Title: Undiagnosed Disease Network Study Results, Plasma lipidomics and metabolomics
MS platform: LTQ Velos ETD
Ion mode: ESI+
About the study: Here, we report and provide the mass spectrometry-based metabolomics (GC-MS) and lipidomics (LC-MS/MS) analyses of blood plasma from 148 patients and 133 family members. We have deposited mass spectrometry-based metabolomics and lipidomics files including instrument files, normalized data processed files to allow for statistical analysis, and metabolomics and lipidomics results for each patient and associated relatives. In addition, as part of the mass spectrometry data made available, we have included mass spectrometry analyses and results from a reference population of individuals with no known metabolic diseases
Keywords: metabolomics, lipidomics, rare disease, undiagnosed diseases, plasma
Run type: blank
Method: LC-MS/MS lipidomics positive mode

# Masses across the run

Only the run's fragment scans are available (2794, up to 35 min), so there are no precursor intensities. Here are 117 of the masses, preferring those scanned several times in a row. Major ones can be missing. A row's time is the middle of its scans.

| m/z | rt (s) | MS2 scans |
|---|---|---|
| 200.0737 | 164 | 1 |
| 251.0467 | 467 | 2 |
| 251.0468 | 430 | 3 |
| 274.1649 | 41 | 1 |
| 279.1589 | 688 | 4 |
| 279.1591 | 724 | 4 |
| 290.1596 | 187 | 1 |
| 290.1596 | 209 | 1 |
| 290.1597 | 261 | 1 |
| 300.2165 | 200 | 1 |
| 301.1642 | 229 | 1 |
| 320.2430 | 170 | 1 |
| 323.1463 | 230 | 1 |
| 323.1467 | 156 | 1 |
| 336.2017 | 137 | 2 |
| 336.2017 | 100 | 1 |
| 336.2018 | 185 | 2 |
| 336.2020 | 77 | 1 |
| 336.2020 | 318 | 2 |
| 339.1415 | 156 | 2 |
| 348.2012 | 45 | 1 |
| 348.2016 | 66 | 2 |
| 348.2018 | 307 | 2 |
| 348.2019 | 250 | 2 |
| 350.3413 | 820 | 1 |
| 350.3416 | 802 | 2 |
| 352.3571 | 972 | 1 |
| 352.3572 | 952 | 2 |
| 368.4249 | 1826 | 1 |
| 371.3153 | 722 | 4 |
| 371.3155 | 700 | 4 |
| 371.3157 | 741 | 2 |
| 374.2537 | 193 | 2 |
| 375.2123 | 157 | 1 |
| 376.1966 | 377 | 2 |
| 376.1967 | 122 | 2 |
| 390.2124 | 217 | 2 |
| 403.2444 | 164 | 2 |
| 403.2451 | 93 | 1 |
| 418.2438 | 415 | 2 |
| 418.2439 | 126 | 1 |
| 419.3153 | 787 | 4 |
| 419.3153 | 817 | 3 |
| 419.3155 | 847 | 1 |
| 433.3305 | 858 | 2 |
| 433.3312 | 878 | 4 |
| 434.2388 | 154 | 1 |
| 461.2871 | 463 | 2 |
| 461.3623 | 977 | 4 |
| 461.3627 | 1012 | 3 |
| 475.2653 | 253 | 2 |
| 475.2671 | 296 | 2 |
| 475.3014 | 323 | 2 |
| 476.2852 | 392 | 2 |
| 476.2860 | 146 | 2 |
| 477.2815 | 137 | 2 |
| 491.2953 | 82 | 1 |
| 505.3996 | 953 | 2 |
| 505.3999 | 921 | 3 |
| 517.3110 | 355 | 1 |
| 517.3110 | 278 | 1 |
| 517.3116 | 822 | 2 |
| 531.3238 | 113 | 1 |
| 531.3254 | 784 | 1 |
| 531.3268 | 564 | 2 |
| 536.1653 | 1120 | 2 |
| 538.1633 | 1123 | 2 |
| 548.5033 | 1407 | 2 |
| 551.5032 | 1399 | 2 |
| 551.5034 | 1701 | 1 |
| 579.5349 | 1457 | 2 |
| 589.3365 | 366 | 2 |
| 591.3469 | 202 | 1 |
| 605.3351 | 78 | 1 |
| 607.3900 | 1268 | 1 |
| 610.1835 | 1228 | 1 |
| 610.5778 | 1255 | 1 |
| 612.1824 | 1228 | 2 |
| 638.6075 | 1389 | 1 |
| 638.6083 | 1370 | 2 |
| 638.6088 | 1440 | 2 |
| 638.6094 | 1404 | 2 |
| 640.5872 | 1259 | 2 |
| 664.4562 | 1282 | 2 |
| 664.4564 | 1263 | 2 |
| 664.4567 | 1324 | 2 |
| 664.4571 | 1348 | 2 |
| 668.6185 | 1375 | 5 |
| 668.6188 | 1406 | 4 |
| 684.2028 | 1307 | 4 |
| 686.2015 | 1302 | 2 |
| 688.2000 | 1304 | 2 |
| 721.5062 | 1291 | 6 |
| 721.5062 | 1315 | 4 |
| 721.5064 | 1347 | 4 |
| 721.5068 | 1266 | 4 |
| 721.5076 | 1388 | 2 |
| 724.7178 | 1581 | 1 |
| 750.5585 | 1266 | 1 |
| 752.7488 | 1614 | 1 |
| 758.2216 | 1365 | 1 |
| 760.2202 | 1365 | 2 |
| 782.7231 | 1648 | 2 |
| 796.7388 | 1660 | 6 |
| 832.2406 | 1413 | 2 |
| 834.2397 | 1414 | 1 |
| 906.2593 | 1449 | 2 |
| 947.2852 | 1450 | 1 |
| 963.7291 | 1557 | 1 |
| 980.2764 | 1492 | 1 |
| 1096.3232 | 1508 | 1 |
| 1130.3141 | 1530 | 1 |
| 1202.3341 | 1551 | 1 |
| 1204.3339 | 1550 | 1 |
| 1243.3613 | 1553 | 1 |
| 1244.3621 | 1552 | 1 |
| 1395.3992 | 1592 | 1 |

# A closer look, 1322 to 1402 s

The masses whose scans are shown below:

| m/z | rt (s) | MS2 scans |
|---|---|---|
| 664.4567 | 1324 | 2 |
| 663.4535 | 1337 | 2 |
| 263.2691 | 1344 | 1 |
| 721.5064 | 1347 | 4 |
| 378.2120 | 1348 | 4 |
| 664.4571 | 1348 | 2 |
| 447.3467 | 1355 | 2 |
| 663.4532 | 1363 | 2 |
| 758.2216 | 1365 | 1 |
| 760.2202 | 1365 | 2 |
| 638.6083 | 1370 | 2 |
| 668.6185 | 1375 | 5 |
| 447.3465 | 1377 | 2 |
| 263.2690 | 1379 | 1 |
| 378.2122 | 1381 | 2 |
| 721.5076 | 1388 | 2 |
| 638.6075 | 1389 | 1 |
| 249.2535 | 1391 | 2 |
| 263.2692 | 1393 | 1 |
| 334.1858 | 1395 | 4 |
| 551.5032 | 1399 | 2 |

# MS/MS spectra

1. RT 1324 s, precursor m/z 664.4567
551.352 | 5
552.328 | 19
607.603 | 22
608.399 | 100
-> [M+H]+ of C42H63O4P; best candidate, uncertain: Tris(2,4-di-tert-butylphenyl)phosphate, CC(C)(C)c1ccc(OP(=O)(Oc2ccc(C(C)(C)C)cc2C(C)(C)C)Oc2ccc(C(C)(C)C)cc2C(C)(C)C)c(C(C)(C)C)c1. The selected precursor is its M+1 isotope peak. Estimated probability 0.67.

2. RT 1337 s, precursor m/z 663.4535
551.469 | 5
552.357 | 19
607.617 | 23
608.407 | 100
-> Composition C42H64O4P+; not identified further. This scan alone may not settle the call. Much of the strong signal is not assigned to this ion.

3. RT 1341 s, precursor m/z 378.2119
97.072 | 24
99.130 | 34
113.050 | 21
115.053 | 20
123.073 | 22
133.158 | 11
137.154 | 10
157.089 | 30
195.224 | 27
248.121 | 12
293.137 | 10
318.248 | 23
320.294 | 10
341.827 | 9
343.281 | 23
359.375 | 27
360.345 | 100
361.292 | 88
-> Best ion formula, uncertain: C17H32NO8+. This scan alone may not settle the call. Much of the strong signal is not assigned to this ion.

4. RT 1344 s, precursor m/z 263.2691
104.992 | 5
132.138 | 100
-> Best ion formula, uncertain: C14H35N2O2+. Estimated probability 0.74.
Peaks:
- 132.138 C7H18NO+

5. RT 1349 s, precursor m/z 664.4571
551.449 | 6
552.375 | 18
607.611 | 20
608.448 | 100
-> Composition C42H64O4P+; not identified further. The selected precursor is its M+1 isotope peak.

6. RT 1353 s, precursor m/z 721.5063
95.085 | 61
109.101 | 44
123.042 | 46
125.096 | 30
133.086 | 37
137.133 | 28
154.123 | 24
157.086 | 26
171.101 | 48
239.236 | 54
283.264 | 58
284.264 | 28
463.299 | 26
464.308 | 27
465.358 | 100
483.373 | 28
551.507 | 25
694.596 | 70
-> Small ions: 171.101 C9H15O3+, 157.086 C8H13O3+, 154.123 C9H16NO+, 133.086 C6H13O3+, 125.096 C8H13O+, 109.101 C8H13+, 95.085 C7H11+. Often a marker: 133.086 (polyethylene glycol unit); isomers are possible. Formula: undetermined. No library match.

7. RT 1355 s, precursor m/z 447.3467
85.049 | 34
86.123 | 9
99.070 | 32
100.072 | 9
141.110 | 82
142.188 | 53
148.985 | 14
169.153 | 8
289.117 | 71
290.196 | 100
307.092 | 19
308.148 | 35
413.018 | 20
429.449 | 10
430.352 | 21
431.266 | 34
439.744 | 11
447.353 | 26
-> Best ion formula, uncertain: C28H47O4+. This scan alone may not settle the call. Much of the strong signal is not assigned to this ion.

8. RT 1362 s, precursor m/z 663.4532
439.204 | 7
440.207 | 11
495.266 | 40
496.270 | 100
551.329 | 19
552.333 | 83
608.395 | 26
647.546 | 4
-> [M+H]+ of C42H63O4P, probably Tris(2,4-di-tert-butylphenyl)phosphate, CC(C)(C)c1ccc(OP(=O)(Oc2ccc(C(C)(C)C)cc2C(C)(C)C)Oc2ccc(C(C)(C)C)cc2C(C)(C)C)c(C(C)(C)C)c1.

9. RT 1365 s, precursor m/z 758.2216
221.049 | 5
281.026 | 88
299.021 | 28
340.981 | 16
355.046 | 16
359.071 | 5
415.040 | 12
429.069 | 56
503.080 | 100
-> Reads as siloxane background ion. This scan alone may not settle the call. Estimated probability 0.93.

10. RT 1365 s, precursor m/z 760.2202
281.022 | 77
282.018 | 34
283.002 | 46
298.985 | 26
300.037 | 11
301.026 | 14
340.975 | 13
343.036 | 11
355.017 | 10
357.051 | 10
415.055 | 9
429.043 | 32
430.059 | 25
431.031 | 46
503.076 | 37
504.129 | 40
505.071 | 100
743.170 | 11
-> Reads as siloxane background ion. This scan alone may not settle the call. Estimated probability 0.93.

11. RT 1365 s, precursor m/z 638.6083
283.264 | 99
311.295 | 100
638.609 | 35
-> Best ion formula, uncertain: C40H80NO4+. Estimated probability 0.85.
Peaks:
- 283.264 C18H35O2+
- 311.295 C20H39O2+
- 638.609 precursor

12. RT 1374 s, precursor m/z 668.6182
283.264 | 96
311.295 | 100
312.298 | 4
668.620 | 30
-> Best ion formula, uncertain: C41H82NO5+.
Peaks:
- 283.264 C18H35O2+
- 311.295 C20H39O2+
- 668.620 precursor

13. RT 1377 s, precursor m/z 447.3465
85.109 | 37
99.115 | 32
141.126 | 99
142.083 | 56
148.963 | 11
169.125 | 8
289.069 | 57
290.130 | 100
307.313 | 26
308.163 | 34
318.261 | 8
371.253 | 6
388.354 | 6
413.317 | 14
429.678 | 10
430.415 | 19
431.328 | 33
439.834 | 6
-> Best ion formula, uncertain: C28H47O4+. Much of the strong signal is not assigned to this ion.

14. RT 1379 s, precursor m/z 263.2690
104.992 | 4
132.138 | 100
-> Best ion formula, uncertain: C14H35N2O2+. Estimated probability 0.74.
Peaks:
- 132.138 C7H18NO+

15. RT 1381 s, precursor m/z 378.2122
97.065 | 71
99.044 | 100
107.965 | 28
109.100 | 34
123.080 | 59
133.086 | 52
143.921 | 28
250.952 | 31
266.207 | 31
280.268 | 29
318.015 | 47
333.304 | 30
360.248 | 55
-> Best ion formula, uncertain: C17H32NO8+. Estimated probability 0.81.
Peaks:
- 97.065 C6H9O+
- 99.044 C5H7O2+
- 109.100 C8H13+
- 123.080 C8H11O+
- 133.086 C6H13O3+

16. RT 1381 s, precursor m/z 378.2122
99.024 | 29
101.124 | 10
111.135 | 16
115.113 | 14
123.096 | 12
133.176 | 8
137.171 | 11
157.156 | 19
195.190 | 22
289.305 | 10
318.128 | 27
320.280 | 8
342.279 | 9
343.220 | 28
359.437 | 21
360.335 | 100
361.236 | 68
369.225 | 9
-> Best ion formula, uncertain: C17H32NO8+. This scan alone may not settle the call. Much of the strong signal is not assigned to this ion.

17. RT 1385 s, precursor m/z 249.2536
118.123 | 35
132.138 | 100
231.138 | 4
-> Small ions: 132.138 C7H18NO+, 118.123 C6H16NO+. Formula: undetermined. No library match.

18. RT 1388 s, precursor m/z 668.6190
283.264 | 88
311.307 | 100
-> Composition C41H82NO5+; not identified further. This scan alone may not settle the call. Much of the strong signal is not assigned to this ion.

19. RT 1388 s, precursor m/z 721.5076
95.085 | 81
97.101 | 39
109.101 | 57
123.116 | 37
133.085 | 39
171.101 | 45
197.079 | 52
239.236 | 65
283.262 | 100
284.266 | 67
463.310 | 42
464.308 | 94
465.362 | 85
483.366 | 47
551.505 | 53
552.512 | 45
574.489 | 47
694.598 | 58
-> Small ions: 109.101 C8H13+, 97.101 C7H13+, 95.085 C7H11+. Formula: undetermined. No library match.

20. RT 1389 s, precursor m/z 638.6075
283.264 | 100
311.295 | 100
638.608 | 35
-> Best ion formula, uncertain: C40H80NO4+. Estimated probability 0.84.
Peaks:
- 283.264 C18H35O2+
- 311.295 C20H39O2+
- 638.608 precursor

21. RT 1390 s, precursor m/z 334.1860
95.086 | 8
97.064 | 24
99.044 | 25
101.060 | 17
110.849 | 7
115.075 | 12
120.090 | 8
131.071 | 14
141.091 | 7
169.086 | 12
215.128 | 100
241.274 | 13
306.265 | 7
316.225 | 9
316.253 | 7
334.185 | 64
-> Ranked ion formulas (unconfirmed): C15H28NO7+ 0.83. If C15H28NO7+: assigned ions: 215.128 C11H19O4+, 169.086 C9H13O3+, 141.091 C8H13O2+, 131.071 C6H11O3+, 115.075 C6H11O2+, 101.060 C5H9O2+, 99.044 C5H7O2+, 97.064 C6H9O+, 95.086 C7H11+. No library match.

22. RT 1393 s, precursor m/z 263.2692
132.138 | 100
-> Best ion formula, uncertain: C14H35N2O2+. Estimated probability 0.74.
Peaks:
- 132.138 C7H18NO+

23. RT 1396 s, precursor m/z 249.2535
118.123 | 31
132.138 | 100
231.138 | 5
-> Small ions: 132.138 C7H18NO+, 118.123 C6H16NO+. Formula: undetermined. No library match.

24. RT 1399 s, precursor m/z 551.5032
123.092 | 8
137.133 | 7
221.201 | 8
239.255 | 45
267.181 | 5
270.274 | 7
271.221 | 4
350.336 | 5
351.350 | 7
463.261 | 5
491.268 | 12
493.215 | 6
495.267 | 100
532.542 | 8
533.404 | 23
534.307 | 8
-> Composition C35H67O4+; not identified further. This scan alone may not settle the call.

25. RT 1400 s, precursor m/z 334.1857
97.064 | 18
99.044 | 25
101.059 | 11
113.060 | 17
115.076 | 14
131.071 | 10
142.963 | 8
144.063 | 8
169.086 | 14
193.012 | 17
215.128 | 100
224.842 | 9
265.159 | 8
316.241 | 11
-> Best ion formula, uncertain: C15H28NO7+. This spectrum alone may not be enough to confirm it. Estimated probability 0.82.
Peaks:
- 97.064 C6H9O+
- 99.044 C5H7O2+
- 101.059 C5H9O2+
- 113.060 C6H9O2+
- 115.076 C6H11O2+
- 131.071 C6H11O3+
- 169.086 C9H13O3+
- 215.128 C11H19O4+

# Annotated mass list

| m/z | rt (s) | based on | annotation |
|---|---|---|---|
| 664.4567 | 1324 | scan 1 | perhaps an isotope peak of C42H64O4P+ |
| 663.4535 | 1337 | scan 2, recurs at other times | probably C42H64O4P+ (the spectrum may be mixed) (perhaps background, or a peak's tail) |
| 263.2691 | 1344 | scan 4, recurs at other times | tentatively C14H35N2O2+ (perhaps background, or a peak's tail) |
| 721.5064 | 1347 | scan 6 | unassigned |
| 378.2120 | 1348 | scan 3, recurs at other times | tentatively C17H32NO8+ (the spectrum may be mixed) (perhaps background, or a peak's tail) |
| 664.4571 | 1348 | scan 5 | perhaps an isotope peak of C42H64O4P+ |
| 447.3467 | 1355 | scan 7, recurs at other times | tentatively C28H47O4+ (the spectrum may be mixed) (perhaps background, or a peak's tail) |
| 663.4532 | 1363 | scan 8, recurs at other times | likely Tris(2,4-di-tert-butylphenyl)phosphate, C42H63O4P [M+H]+, usually a lab contaminant (perhaps background, or a peak's tail) |
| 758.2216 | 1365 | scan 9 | probably a siloxane background ion |
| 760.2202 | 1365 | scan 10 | probably a siloxane background ion |
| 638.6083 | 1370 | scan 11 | tentatively C40H80NO4+ |
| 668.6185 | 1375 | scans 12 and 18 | tentatively C41H82NO5+ |
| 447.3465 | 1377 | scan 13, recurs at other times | tentatively C28H47O4+ (the spectrum may be mixed) (perhaps background, or a peak's tail) |
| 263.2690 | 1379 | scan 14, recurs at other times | tentatively C14H35N2O2+ (perhaps background, or a peak's tail) |
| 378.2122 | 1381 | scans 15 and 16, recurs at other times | tentatively C17H32NO8+ (perhaps background, or a peak's tail) |
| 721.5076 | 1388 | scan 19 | unassigned |
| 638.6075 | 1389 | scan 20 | tentatively C40H80NO4+ |
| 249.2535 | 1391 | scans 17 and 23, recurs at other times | unassigned (perhaps background, or a peak's tail) |
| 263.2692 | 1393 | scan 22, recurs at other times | tentatively C14H35N2O2+ (perhaps background, or a peak's tail) |
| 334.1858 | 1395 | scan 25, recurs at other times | tentatively C15H28NO7+ (perhaps background, or a peak's tail) |
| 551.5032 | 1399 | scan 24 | probably C35H67O4+ |